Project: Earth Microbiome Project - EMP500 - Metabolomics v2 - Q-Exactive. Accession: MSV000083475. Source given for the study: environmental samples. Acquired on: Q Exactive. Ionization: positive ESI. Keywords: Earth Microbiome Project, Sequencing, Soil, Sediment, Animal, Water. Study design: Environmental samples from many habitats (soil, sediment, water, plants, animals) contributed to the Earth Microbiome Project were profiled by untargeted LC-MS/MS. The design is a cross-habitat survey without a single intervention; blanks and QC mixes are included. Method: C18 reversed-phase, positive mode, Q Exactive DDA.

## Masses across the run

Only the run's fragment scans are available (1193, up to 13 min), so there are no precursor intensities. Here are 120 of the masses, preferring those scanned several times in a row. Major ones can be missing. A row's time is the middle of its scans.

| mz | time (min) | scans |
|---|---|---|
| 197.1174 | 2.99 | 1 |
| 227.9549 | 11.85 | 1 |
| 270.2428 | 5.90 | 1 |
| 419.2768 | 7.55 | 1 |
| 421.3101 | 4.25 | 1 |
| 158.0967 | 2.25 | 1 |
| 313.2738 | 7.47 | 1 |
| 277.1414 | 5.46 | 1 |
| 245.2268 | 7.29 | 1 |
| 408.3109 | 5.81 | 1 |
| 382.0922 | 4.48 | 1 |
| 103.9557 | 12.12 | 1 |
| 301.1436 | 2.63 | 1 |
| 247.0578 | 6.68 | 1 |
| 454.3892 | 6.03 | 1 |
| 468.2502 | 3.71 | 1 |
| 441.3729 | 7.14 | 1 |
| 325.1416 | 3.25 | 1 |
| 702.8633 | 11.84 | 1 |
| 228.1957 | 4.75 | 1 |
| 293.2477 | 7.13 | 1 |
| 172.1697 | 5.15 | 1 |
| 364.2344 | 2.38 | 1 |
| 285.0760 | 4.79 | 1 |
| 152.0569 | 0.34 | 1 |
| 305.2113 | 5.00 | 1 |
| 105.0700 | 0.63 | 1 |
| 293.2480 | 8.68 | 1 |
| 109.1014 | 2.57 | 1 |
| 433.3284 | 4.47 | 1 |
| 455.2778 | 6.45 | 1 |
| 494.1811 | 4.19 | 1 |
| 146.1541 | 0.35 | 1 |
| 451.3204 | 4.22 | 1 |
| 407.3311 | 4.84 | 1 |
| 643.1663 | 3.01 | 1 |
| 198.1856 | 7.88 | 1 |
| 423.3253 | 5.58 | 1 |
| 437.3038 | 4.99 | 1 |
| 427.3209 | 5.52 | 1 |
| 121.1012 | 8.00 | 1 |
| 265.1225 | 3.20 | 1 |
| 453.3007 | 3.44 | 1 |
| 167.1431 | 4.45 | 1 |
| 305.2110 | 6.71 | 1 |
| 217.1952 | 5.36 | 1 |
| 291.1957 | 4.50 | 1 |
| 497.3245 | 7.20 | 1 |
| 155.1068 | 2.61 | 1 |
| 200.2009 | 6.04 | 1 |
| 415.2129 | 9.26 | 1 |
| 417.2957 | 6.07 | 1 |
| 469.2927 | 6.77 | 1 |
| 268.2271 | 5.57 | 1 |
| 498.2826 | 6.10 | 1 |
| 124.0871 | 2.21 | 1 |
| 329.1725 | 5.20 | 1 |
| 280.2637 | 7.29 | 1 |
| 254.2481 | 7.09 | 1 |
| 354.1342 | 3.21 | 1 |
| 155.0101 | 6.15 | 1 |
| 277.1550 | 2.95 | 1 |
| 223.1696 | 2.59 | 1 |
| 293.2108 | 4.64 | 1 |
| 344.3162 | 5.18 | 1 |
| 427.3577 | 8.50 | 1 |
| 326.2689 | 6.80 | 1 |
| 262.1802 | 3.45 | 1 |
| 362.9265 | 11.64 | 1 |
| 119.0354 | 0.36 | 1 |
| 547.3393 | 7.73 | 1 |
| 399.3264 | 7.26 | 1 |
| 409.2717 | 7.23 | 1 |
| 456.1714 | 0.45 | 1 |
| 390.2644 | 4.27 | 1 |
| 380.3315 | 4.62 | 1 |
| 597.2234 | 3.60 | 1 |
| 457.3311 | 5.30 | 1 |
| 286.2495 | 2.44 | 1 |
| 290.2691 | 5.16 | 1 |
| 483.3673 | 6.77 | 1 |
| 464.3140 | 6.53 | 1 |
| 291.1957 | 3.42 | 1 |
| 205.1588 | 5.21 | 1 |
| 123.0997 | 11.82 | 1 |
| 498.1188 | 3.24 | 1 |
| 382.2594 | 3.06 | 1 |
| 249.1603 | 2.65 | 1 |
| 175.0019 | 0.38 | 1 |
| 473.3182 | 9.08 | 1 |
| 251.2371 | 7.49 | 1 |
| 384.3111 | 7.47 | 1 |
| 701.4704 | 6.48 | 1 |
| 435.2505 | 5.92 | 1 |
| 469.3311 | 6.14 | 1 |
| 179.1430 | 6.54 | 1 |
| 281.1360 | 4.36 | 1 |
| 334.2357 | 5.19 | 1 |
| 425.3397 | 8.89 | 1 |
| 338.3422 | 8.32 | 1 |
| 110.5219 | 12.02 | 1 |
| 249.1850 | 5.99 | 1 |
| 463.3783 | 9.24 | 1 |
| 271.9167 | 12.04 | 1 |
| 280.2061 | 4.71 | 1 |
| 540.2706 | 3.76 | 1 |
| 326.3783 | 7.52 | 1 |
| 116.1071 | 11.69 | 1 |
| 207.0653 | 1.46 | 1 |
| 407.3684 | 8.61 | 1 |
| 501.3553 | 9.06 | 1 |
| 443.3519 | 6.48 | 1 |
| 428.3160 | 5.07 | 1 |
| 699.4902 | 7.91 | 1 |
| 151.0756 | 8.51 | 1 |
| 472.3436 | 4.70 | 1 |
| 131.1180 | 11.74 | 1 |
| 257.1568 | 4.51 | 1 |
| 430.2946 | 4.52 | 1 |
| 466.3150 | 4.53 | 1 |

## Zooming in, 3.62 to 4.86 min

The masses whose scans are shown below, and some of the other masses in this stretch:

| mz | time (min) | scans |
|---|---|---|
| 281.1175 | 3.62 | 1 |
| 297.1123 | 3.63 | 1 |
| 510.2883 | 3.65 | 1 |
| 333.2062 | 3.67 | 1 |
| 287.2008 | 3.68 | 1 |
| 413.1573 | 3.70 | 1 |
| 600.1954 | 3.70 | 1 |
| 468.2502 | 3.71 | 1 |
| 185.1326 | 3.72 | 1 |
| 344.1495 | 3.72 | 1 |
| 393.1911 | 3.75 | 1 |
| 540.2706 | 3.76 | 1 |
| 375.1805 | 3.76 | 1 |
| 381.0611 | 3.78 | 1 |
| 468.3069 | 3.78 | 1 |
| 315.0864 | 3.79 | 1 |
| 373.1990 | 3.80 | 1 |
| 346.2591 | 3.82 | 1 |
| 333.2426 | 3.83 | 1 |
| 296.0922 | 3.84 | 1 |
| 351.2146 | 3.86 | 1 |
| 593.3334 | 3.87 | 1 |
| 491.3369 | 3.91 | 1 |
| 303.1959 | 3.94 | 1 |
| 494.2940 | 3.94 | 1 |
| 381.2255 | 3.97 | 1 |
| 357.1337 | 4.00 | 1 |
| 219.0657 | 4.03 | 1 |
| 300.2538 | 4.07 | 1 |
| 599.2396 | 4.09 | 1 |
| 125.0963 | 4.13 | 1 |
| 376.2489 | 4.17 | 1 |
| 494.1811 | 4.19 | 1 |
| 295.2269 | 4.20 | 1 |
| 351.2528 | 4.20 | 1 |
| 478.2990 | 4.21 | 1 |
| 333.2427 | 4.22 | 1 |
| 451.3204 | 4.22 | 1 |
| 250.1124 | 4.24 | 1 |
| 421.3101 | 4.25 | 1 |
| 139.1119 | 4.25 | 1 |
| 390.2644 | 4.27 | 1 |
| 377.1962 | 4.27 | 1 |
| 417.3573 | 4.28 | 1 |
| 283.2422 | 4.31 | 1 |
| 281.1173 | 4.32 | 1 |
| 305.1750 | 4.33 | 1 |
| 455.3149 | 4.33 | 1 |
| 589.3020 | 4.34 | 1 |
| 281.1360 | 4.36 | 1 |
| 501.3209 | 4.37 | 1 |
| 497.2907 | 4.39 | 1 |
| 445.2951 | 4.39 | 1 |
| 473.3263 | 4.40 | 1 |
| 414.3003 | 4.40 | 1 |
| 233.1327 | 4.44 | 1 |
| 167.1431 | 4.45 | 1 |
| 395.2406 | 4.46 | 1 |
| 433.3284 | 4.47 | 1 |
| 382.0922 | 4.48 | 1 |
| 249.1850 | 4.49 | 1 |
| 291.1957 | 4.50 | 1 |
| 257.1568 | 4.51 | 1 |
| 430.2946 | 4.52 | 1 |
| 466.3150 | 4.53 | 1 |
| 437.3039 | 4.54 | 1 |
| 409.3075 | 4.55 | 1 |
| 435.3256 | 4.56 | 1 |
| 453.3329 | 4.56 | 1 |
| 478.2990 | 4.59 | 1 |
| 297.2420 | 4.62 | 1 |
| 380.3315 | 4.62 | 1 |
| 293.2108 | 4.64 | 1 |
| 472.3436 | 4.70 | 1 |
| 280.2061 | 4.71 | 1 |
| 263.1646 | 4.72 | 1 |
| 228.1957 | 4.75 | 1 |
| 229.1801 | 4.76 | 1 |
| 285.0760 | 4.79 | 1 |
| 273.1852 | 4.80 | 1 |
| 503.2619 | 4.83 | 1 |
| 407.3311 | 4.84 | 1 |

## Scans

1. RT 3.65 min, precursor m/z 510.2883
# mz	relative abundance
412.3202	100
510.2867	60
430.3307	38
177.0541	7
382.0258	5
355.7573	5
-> Tentative composition C27H44NO6S+. A better scan would help confirm this. (p = 0.86).
Annotated peaks: m/z 177.0541 C10H9O3+; m/z 412.3202 C27H42NO2+ (loss of H2O4S); m/z 430.3307 C27H44NO3+ (loss of SO3); m/z 510.2867 C27H44NO6S+ precursor

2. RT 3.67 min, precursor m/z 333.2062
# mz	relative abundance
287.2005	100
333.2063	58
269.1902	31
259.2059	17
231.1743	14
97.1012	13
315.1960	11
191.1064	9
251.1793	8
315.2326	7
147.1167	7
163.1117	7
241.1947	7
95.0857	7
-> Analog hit: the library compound | CC(C(=O)O)=C1CCC2(C)CCC(=O)C(C)C2C1=O | [M+H]+ | delta +68.0626 | +C5H8. 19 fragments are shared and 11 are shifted. Formula C20H28O4, [M+H]+. The scaffold is a hypothesis.
Annotated peaks: m/z 95.0857 C7H11+; m/z 147.1167 C11H15+; m/z 163.1117 C11H15O+; m/z 191.1064 C12H15O2+; m/z 231.1743 C16H23O+; m/z 241.1947 C18H25+ (loss of C2H4O4); m/z 251.1793 C19H23+; m/z 259.2059 C18H27O+ (loss of C2H2O3); m/z 269.1902 C19H25O+ (loss of CH2O2 + H2O); m/z 287.2005 C19H27O2+ (loss of CH2O2); m/z 315.1960 C20H27O3+ (loss of H2O); m/z 333.2063 C20H29O4+ precursor

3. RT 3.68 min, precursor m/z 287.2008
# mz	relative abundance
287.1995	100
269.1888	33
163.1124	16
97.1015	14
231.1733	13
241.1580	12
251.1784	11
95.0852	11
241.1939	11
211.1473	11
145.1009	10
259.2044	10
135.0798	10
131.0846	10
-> Composition C19H27O2+; not identified further. (p = 0.99).
Annotated peaks: m/z 95.0852 C7H11+; m/z 97.1015 C7H13+; m/z 131.0846 C10H11+; m/z 135.0798 C9H11O+; m/z 145.1009 C11H13+; m/z 163.1124 C11H15O+; m/z 211.1473 C16H19+ (loss of C3H8O2); m/z 241.1580 C17H21O+ (loss of C2H6O); m/z 287.1995 C19H27O2+ precursor

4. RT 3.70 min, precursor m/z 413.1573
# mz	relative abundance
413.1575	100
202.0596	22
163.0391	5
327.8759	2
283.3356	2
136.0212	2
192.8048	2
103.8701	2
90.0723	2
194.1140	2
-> Tentative composition C21H26NaO7+. (p = 0.85).
Possible structures for C21H26O7 [M+Na]+ (probability): 24% CC=Cc1cc(O)c(OC(C)C(O)c2cc(OC)c(O)c(OC)c2)c(OC)c1; 5% CC=Cc1cc(O)c(OC(C)C(O)c2cc(O)c(OC)c(OC)c2)c(OC)c1 (in silico); 71% other
Annotated peaks: m/z 163.0391 C9H7O3+; m/z 202.0596 C10H11NaO3+•; m/z 413.1575 C21H26NaO7+ precursor

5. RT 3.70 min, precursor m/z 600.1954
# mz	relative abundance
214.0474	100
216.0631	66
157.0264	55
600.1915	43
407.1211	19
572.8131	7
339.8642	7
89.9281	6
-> Tentative composition C30H31N3NaO9+. (p = 0.51).
Possible structures for C30H31N3O9 [M+Na]+ (probability): 10% CC(=O)NCCc1ccc2c(c1)OC(c1ccc3c(c1)OC(c1ccc(O)c(O)c1)C(NC(C)=O)O3)C(NC(C)=O)O2; 7% CC(=O)NCCc1ccc2c(c1)OC(NC(C)=O)C(c1ccc3c(c1)OC(NC(C)=O)C(c1ccc(O)c(O)c1)O3)O2; 5% CC(=O)NCCc1ccc2c(c1)OC(NC(C)=O)C(c1ccc3c(c1)OC(c1ccc(O)c(O)c1)C(NC(C)=O)O3)O2; 4% CC(=O)NCCc1ccc2c(c1)OC(c1ccc3c(c1)OC(NC(C)=O)C(c1ccc(O)c(O)c1)O3)C(NC(C)=O)O2; 74% other
Annotated peaks: m/z 157.0264 C8H6NaO2+; m/z 214.0474 C10H9NNaO3+; m/z 216.0631 C10H11NNaO3+; m/z 407.1211 C20H20N2NaO6+; m/z 600.1915 C30H31N3NaO9+ precursor

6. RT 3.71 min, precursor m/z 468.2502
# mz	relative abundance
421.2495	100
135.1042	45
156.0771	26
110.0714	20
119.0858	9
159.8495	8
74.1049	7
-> Fragments with one fitting formula: 156.0771 C6H10N3O2+, 119.0858 C9H11+, 110.0714 C5H8N3+. Commonly read as 110.0714 (histidine immonium), though other structures fit. Formula candidates: C26H34N3O5+, score 0.32.

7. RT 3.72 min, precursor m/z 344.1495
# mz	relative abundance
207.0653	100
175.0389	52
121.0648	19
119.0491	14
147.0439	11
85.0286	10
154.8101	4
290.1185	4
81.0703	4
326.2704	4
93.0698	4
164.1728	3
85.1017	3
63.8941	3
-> [M+H]+ of N-trans-Sinapoyltyramine (C19H21NO5); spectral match. COc1cc(C=CC(=O)NCCc2ccc(O)cc2)cc(OC)c1O.
Annotated peaks: m/z 119.0491 C8H7O+; m/z 121.0648 C8H9O+ (piece *CCc1ccc(O)cc1); m/z 147.0439 C9H7O2+ coumaroyl acylium; m/z 175.0389 C10H7O3+; m/z 207.0653 C11H11O4+ (piece *C(=O)C=Cc1cc(OC)c(O)c(OC)c1)

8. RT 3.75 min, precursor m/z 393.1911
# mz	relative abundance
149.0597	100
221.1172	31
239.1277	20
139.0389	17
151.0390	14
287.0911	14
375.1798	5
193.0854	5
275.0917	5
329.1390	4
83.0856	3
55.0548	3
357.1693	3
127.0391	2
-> Tentative composition C21H29O7+. (p = 0.85).
Annotated peaks: m/z 139.0389 C7H7O3+; m/z 149.0597 C9H9O2+; m/z 151.0390 C8H7O3+; m/z 193.0854 C11H13O3+; m/z 221.1172 C13H17O3+; m/z 239.1277 C13H19O4+; m/z 275.0917 C15H15O5+; m/z 329.1390 C19H21O5+; m/z 375.1798 C21H27O6+ (loss of H2O)

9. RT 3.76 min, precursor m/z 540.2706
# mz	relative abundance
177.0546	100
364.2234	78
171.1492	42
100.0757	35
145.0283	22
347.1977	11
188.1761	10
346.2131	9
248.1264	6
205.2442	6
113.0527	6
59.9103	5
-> Likely formula C29H37N3O7 ([M+H]+, ion C29H38N3O7+). (p = 0.97).
Possible structures for C29H37N3O7 [M+H]+ (probability): 16% COc1cc(C=CC(=O)NCCCCN(CCCNC(C)=O)C(=O)C=Cc2ccc(O)c(OC)c2)ccc1O; 12% COc1cc(C=CC(=O)NCCCN(CCCCNC(C)=O)C(=O)C=Cc2ccc(O)c(OC)c2)ccc1O (in silico); 4% COc1cc(C=CC(=O)N(CCCCNCCCNC(C)=O)C(=O)C=Cc2ccc(O)c(OC)c2)ccc1O (in silico); 68% other
Annotated peaks: m/z 100.0757 C5H10NO+; m/z 145.0283 C9H5O2+; m/z 171.1492 C9H19N2O+; m/z 177.0546 C10H9O3+; m/z 188.1761 C9H22N3O+; m/z 346.2131 C19H28N3O3+; m/z 347.1977 C19H27N2O4+; m/z 364.2234 C19H30N3O4+

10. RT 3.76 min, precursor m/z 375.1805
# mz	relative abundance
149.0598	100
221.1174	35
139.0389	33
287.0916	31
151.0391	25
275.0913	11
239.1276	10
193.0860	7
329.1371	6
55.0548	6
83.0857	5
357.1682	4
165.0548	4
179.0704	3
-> Composition C21H27O6+; not identified further. (p = 0.99).
Annotated peaks: m/z 55.0548 C4H7+; m/z 83.0857 C6H11+; m/z 139.0389 C7H7O3+; m/z 149.0598 C9H9O2+; m/z 151.0391 C8H7O3+; m/z 165.0548 C9H9O3+; m/z 193.0860 C11H13O3+; m/z 221.1174 C13H17O3+; m/z 239.1276 C13H19O4+; m/z 275.0913 C15H15O5+; m/z 287.0916 C16H15O5+ (loss of C5H12O)

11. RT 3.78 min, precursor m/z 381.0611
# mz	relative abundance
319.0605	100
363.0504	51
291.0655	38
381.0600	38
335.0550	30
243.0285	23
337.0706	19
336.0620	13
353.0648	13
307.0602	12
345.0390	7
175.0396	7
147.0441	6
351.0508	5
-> Composition C20H13O8+; not identified further. (p = 0.99).
Annotated peaks: m/z 147.0441 C9H7O2+; m/z 175.0396 C10H7O3+; m/z 243.0285 C13H7O5+; m/z 291.0655 C18H11O4+ (loss of C2H2O4); m/z 307.0602 C18H11O5+ (loss of C2H2O3); m/z 319.0605 C19H11O5+ (loss of CH2O3); m/z 335.0550 C19H11O6+ (loss of CH2O2); m/z 336.0620 C19H12O6+•; m/z 337.0706 C19H13O6+ (loss of CO2); m/z 351.0508 C19H11O7+ (loss of CH2O); m/z 353.0648 C19H13O7+ (loss of CO); m/z 363.0504 C20H11O7+ (loss of H2O); m/z 381.0600 C20H13O8+ precursor

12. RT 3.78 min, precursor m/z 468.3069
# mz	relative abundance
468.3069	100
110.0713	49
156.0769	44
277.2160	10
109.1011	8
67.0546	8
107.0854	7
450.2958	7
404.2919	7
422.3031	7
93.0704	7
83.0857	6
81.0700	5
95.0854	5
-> Likely formula C24H41N3O6 ([M+H]+, ion C24H42N3O6+). (p = 0.82).
Possible structures for C24H41N3O6 [M+H]+ (probability): 10% CCCCCCCCC1OOC(CCCCCCCC(=O)NC(Cc2cnc[nH]2)C(=O)O)O1 (in silico); 90% other
Annotated peaks: m/z 67.0546 C5H7+; m/z 81.0700 C6H9+; m/z 83.0857 C6H11+; m/z 93.0704 C7H9+; m/z 95.0854 C7H11+; m/z 107.0854 C8H11+; m/z 109.1011 C8H13+; m/z 110.0713 C5H8N3+; m/z 156.0769 C6H10N3O2+; m/z 277.2160 C18H29O2+; m/z 404.2919 C23H38N3O3+ (loss of CH2O2 + H2O); m/z 450.2958 C24H40N3O5+ (loss of H2O); m/z 468.3069 C24H42N3O6+ precursor

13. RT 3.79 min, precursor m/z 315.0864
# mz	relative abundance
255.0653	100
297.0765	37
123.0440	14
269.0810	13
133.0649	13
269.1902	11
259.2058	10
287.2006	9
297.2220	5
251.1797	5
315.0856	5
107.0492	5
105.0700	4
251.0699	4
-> Composition C17H15O6+; not identified further. (p = 0.99).
Annotated peaks: m/z 105.0700 C8H9+; m/z 107.0492 C7H7O+; m/z 123.0440 C7H7O2+; m/z 133.0649 C9H9O+; m/z 251.0699 C16H11O3+ (loss of CH2O2 + H2O); m/z 255.0653 C15H11O4+ (loss of C2H4O2); m/z 269.0810 C16H13O4+ (loss of CH2O2); m/z 297.0765 C17H13O5+ (loss of H2O); m/z 315.0856 C17H15O6+ precursor

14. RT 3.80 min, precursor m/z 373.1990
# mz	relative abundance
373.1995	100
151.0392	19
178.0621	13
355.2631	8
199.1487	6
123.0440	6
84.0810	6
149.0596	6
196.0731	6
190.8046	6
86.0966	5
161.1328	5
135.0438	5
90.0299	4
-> Fragments with one fitting formula: 161.1328 C12H17+, 123.0440 C7H7O2+, 86.0966 C5H12N+, 84.0810 C5H10N+. Commonly read as 86.0966 (leucine or isoleucine immonium), 84.0810 (lysine or pipecolate immonium), though other structures fit.

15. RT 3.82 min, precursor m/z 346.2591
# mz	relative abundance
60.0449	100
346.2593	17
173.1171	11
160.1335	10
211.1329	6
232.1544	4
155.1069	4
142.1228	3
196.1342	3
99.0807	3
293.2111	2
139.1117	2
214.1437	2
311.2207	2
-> Tentative composition C18H36NO5+. A better scan would help confirm this. (p = 0.83).
Annotated peaks: m/z 60.0449 C2H6NO+; m/z 160.1335 C8H18NO2+; m/z 173.1171 C9H17O3+; m/z 346.2593 C18H36NO5+ precursor

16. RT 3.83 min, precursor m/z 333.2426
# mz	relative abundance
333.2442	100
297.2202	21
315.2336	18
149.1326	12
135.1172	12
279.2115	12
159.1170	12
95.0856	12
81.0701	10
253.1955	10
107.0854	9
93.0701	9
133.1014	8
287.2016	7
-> Likely formula C21H32O3 ([M+H]+, ion C21H33O3+). (p = 0.90).
Possible structures for C21H32O3 [M+H]+ (probability): 10% CC12CCC3C(CCC4CC(O)CCC43C)C1CC=C2C(=O)CO (in silico); 7% Alfaxalone, CC(=O)C1CCC2C3CCC4CC(O)CCC4(C)C3C(=O)CC12C; 6% CC(=O)C1=CC(O)C2C3CCC4CC(O)CCC4(C)C3CCC12C; 4% CC(=O)C1CC2C3CCC4CC(O)CCC4(C)C3CCC2(C)C1=O; 3% CC(=O)C12OC1CC1C3CCC4CC(O)CCC4(C)C3CCC12C; 70% other
Annotated peaks: m/z 81.0701 C6H9+; m/z 93.0701 C7H9+; m/z 95.0856 C7H11+; m/z 107.0854 C8H11+; m/z 149.1326 C11H17+; m/z 159.1170 C12H15+; m/z 253.1955 C19H25+; m/z 279.2115 C21H27+ (loss of 3 H2O); m/z 287.2016 C19H27O2+ (loss of C2H6O); m/z 333.2442 C21H33O3+ precursor

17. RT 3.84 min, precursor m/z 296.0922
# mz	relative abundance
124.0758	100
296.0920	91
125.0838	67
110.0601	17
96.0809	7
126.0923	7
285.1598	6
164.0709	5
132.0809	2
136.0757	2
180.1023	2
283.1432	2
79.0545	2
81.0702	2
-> Composition C17H14NO4+; not identified further.

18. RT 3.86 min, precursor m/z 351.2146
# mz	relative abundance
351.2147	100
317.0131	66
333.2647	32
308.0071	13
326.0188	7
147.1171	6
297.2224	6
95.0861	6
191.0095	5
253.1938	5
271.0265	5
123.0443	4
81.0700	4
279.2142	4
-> Tentative composition C18H32NaO5+. Another ion of the same compound would help confirm this.

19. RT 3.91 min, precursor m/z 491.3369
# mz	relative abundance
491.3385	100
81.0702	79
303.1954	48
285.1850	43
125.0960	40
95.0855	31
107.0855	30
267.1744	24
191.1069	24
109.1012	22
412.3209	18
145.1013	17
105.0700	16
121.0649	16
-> Composition C29H47O6+; not identified further. (p = 0.98).
Annotated peaks: m/z 81.0702 C6H9+; m/z 95.0855 C7H11+; m/z 105.0700 C8H9+; m/z 107.0855 C8H11+; m/z 109.1012 C8H13+; m/z 121.0649 C8H9O+; m/z 125.0960 C8H13O+; m/z 145.1013 C11H13+; m/z 191.1069 C12H15O2+; m/z 267.1744 C19H23O+; m/z 285.1850 C19H25O2+; m/z 303.1954 C19H27O3+; m/z 491.3385 C29H47O6+ precursor

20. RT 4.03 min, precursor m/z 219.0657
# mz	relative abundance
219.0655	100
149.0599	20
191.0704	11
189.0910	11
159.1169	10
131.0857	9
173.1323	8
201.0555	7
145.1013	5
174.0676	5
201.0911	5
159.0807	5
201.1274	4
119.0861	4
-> Tentative composition C12H11O4+. This spectrum alone may not be enough to confirm it. (p = 0.76).
Possible structures for C12H10O4 [M+H]+ (probability): 15% Orthosporinin, CC=Cc1cc2cc(O)cc(O)c2c(=O)o1; 85% other
Annotated peaks: m/z 119.0861 C9H11+ (loss of C3O4); m/z 131.0857 C10H11+ (loss of C2O4); m/z 149.0599 C9H9O2+ (loss of C3H2O2); m/z 174.0676 C11H10O2+•; m/z 191.0704 C11H11O3+ (loss of CO); m/z 201.0555 C12H9O3+ (loss of H2O); m/z 219.0655 C12H11O4+ precursor

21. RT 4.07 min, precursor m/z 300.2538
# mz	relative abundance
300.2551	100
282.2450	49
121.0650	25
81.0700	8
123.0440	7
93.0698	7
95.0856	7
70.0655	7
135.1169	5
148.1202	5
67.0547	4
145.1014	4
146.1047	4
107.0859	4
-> Tentative composition C17H34NO3+. (p = 0.83).
Annotated peaks: m/z 67.0547 C5H7+; m/z 70.0655 C4H8N+; m/z 81.0700 C6H9+; m/z 93.0698 C7H9+; m/z 95.0856 C7H11+; m/z 107.0859 C8H11+; m/z 121.0650 C8H9O+; m/z 123.0440 C7H7O2+; m/z 145.1014 C11H13+; m/z 300.2551 C17H34NO3+ precursor

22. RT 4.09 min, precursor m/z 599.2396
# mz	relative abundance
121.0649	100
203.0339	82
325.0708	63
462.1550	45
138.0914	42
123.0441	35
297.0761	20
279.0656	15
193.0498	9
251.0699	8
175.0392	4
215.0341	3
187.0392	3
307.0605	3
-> Likely formula C34H34N2O8 ([M+H]+, ion C34H35N2O8+). (p = 0.98).
Possible structures for C34H34N2O8 [M+H]+ (probability): 16% O=C(NCCc1ccc(O)cc1)C(=Cc1ccc(O)c(O)c1)C(Cc1ccc(O)c(O)c1)C(=O)NCCc1ccc(O)cc1 (in silico); 4% O=C(NCCc1ccc(O)cc1)C1Cc2cc(O)c(O)cc2C(c2ccc(O)c(O)c2)C1C(=O)NCCc1ccc(O)cc1 (in silico); 80% other
Annotated peaks: m/z 121.0649 C8H9O+; m/z 123.0441 C7H7O2+; m/z 138.0914 C8H12NO+; m/z 193.0498 C10H9O4+; m/z 203.0339 C11H7O4+; m/z 251.0699 C16H11O3+; m/z 279.0656 C17H11O4+; m/z 297.0761 C17H13O5+; m/z 325.0708 C18H13O6+; m/z 462.1550 C26H24NO7+

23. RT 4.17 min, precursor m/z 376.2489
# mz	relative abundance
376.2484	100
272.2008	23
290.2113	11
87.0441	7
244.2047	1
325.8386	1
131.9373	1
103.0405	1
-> Tentative composition C22H34NO4+. (p = 0.70).
Annotated peaks: m/z 87.0441 C4H7O2+; m/z 272.2008 C18H26NO+; m/z 290.2113 C18H28NO2+ (loss of C4H6O2); m/z 376.2484 C22H34NO4+ precursor

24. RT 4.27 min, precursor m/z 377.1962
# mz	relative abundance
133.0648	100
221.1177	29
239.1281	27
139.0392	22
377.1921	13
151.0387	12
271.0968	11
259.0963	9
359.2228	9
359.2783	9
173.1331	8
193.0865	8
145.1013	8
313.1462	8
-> Likely formula C21H28O6 ([M+H]+, ion C21H29O6+). (p = 0.91).
Annotated peaks: m/z 133.0648 C9H9O+; m/z 139.0392 C7H7O3+; m/z 145.1013 C11H13+; m/z 151.0387 C8H7O3+; m/z 173.1331 C13H17+; m/z 193.0865 C11H13O3+; m/z 221.1177 C13H17O3+; m/z 239.1281 C13H19O4+; m/z 259.0963 C15H15O4+; m/z 377.1921 C21H29O6+ precursor

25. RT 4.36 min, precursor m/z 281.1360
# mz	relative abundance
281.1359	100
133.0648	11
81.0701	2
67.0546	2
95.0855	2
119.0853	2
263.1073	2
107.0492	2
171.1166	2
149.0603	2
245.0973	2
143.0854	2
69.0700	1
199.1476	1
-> Composition C13H22NaO5+; not identified further. Another ion of the same compound would help confirm this. (p = 0.95).
Annotated peaks: m/z 67.0546 C5H7+; m/z 69.0700 C5H9+; m/z 81.0701 C6H9+; m/z 95.0855 C7H11+; m/z 107.0492 C7H7O+; m/z 119.0853 C9H11+; m/z 133.0648 C9H9O+; m/z 143.0854 C11H11+; m/z 149.0603 C9H9O2+; m/z 281.1359 C13H22NaO5+ precursor

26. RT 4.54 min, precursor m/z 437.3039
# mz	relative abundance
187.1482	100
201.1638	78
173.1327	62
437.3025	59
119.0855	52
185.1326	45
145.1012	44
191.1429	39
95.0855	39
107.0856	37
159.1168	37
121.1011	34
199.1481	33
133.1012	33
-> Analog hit: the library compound | C=C(C)C1CCC2(C(=O)O)CCC3(C)C(CCC4C5(C)CCC(=O)C(C)(C)C5C(O)CC43C)C12 | [M+H-H2O]+ | delta -16.0313 | -CH4. 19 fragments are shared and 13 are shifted. That gives C29H41O3+. The formula is firmer than the structure.
Annotated peaks: m/z 107.0856 C8H11+; m/z 119.0855 C9H11+; m/z 145.1012 C11H13+; m/z 159.1168 C12H15+; m/z 173.1327 C13H17+; m/z 185.1326 C14H17+; m/z 187.1482 C14H19+; m/z 199.1481 C15H19+; m/z 201.1638 C15H21+; m/z 437.3025 C29H41O3+ precursor

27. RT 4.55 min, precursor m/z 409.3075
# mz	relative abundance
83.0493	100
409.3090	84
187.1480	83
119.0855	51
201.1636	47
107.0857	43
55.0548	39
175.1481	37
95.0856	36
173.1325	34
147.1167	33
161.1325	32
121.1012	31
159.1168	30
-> Fragments with one fitting formula: 173.1325 C13H17+, 161.1325 C12H17+, 159.1168 C12H15+, 147.1167 C11H15+, 119.0855 C9H11+, 107.0857 C8H11+, 95.0856 C7H11+, 83.0493 C5H7O+, 55.0548 C4H7+. Formula candidates: C26H42NaO2+, score 0.12.

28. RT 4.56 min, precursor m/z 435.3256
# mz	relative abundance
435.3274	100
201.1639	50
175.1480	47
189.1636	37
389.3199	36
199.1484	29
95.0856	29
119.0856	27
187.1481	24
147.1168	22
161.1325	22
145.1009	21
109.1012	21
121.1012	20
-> Level 3: related to the [M+H-H2O]+ ion of 3-Hydroxy-11-ursen-28,13-olide, CC1CCC23CCC4(C)C5(C)CCC6C(C)(C)C(O)CCC6(C)C5C=CC4(OC2=O)C3C1C, with -H2 (-2.0157 Da). (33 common, 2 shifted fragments) Ion formula C30H43O2+. The formula is firmer than the structure.
Annotated peaks: m/z 95.0856 C7H11+; m/z 109.1012 C8H13+; m/z 119.0856 C9H11+; m/z 145.1009 C11H13+; m/z 147.1168 C11H15+; m/z 161.1325 C12H17+; m/z 175.1480 C13H19+; m/z 187.1481 C14H19+; m/z 189.1636 C14H21+; m/z 199.1484 C15H19+; m/z 201.1639 C15H21+; m/z 389.3199 C29H41+ (loss of CH2O2); m/z 435.3274 C30H43O2+ precursor

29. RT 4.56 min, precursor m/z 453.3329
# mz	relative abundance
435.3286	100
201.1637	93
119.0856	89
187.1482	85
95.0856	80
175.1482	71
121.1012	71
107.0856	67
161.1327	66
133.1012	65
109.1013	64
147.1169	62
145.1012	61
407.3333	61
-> Fragments with one fitting formula: 161.1327 C12H17+, 147.1169 C11H15+, 145.1012 C11H13+, 119.0856 C9H11+, 109.1013 C8H13+, 107.0856 C8H11+, 95.0856 C7H11+.

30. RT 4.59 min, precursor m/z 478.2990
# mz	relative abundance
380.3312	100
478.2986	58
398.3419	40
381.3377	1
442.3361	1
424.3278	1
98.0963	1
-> Tentative composition C27H44NO4S+. (p = 0.63).
Annotated peaks: m/z 380.3312 C27H42N+ (loss of H2O4S); m/z 398.3419 C27H44NO+ (loss of SO3); m/z 478.2986 C27H44NO4S+ precursor

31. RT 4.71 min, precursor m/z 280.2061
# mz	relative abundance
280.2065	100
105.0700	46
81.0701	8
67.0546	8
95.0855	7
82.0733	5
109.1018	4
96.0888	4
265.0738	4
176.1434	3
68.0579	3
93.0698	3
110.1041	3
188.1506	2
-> Composition C20H26N+; not identified further. (p = 0.96).
Annotated peaks: m/z 67.0546 C5H7+; m/z 81.0701 C6H9+; m/z 93.0698 C7H9+; m/z 95.0855 C7H11+; m/z 105.0700 C8H9+; m/z 109.1018 C8H13+; m/z 176.1434 C12H18N+; m/z 280.2065 C20H26N+ precursor

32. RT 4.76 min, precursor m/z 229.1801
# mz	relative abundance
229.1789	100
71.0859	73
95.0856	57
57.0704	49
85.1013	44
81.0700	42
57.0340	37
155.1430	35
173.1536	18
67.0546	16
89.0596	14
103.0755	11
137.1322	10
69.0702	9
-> [M+H-H2O]+ of MG 10:0, C13H26O4. (p = 0.93).
Annotated peaks: m/z 57.0340 C3H5O+; m/z 57.0704 C4H9+; m/z 67.0546 C5H7+; m/z 69.0702 C5H9+; m/z 71.0859 C5H11+; m/z 81.0700 C6H9+; m/z 85.1013 C6H13+; m/z 95.0856 C7H11+; m/z 103.0755 C5H11O2+; m/z 137.1322 C10H17+ (loss of C3H8O3); m/z 155.1430 C10H19O+ (loss of C3H6O2); m/z 173.1536 C10H21O2+ (loss of C3H4O); m/z 229.1789 C13H25O3+ precursor

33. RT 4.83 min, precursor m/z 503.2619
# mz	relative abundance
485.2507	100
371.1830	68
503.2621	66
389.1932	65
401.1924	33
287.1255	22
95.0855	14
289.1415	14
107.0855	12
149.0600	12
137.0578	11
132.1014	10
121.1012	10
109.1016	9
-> Tentative composition C26H40NaO8+. (p = 0.77).
Annotated peaks: m/z 95.0855 C7H11+; m/z 107.0855 C8H11+; m/z 109.1016 C8H13+; m/z 137.0578 C6H10NaO2+; m/z 149.0600 C9H9O2+; m/z 287.1255 C15H20NaO4+; m/z 289.1415 C15H22NaO4+; m/z 371.1830 C20H28NaO5+; m/z 389.1932 C20H30NaO6+; m/z 401.1924 C21H30NaO6+; m/z 485.2507 C26H38NaO7+ (loss of H2O); m/z 503.2621 C26H40NaO8+ precursor

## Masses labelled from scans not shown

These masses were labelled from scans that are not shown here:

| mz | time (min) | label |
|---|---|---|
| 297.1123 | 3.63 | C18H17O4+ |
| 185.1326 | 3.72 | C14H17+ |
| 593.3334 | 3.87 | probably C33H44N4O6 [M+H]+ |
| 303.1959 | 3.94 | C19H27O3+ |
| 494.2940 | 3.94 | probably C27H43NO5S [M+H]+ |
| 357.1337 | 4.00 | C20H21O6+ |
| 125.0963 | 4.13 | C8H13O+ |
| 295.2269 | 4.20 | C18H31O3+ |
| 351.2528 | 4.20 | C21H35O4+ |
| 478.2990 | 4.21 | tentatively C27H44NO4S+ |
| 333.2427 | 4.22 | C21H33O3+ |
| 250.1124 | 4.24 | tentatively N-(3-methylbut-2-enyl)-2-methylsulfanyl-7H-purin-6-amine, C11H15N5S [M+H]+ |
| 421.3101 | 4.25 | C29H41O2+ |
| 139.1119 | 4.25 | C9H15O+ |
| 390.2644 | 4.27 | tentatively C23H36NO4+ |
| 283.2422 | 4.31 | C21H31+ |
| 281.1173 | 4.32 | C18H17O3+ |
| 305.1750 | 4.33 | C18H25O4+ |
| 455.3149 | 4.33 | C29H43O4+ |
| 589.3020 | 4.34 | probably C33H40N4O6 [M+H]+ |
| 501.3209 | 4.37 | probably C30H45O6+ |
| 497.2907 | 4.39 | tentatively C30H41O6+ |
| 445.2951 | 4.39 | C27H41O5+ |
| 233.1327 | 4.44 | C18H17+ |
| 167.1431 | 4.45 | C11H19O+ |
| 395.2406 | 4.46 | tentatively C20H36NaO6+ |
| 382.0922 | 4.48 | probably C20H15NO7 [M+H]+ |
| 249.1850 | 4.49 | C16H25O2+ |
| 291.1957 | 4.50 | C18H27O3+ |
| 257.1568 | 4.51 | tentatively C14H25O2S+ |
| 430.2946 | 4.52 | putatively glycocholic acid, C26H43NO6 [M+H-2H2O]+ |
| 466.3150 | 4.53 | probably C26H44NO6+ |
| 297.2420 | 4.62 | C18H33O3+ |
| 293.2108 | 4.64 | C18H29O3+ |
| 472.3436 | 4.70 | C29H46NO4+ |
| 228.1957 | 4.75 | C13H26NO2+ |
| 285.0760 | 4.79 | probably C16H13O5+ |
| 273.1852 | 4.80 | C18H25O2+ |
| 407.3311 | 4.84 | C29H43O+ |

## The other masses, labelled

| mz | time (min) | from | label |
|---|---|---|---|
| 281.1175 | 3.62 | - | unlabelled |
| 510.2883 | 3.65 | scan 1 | tentatively C27H44NO6S+ |
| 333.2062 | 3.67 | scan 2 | probably C20H28O4 [M+H]+ |
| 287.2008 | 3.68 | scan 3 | C19H27O2+ |
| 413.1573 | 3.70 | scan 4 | tentatively C21H26NaO7+ |
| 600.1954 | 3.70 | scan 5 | tentatively C30H31N3NaO9+ |
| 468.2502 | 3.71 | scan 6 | unlabelled |
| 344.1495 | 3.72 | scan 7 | putatively N-trans-Sinapoyltyramine, C19H21NO5 [M+H]+ |
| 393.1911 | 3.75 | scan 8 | tentatively C21H29O7+ |
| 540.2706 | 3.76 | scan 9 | probably C29H37N3O7 [M+H]+ |
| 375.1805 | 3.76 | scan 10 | C21H27O6+ |
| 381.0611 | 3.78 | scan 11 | C20H13O8+ |
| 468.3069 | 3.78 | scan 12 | probably C24H41N3O6 [M+H]+ |
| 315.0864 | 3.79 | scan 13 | C17H15O6+ |
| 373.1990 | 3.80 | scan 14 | unlabelled |
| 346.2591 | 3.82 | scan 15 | tentatively C18H36NO5+ |
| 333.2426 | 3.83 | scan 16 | probably C21H32O3 [M+H]+ |
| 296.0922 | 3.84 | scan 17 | probably C17H14NO4+ |
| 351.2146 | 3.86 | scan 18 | tentatively C18H32NaO5+ |
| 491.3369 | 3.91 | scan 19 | C29H47O6+ |
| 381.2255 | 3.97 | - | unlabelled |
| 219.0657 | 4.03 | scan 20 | tentatively C12H11O4+ |
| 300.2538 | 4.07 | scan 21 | tentatively C17H34NO3+ |
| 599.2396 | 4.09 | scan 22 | probably C34H34N2O8 [M+H]+ |
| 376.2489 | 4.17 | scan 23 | tentatively C22H34NO4+ |
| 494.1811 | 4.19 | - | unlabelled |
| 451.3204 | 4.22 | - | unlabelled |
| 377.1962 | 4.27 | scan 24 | probably C21H28O6 [M+H]+ |
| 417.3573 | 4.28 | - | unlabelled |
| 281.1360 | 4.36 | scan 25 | probably C13H22NaO5+ |
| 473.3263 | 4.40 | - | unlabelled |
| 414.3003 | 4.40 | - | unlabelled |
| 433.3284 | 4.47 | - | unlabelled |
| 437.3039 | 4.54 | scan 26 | C29H41O3+ |
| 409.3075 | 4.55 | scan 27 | unlabelled |
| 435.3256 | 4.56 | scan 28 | C30H43O2+ |
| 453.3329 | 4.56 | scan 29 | unlabelled |
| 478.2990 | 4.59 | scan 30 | tentatively C27H44NO4S+ |
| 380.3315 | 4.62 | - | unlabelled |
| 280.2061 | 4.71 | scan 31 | C20H26N+ |
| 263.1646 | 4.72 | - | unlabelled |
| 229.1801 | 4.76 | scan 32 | MG 10:0, C13H26O4 [M+H-H2O]+ |
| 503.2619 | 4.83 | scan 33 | tentatively C26H40NaO8+ |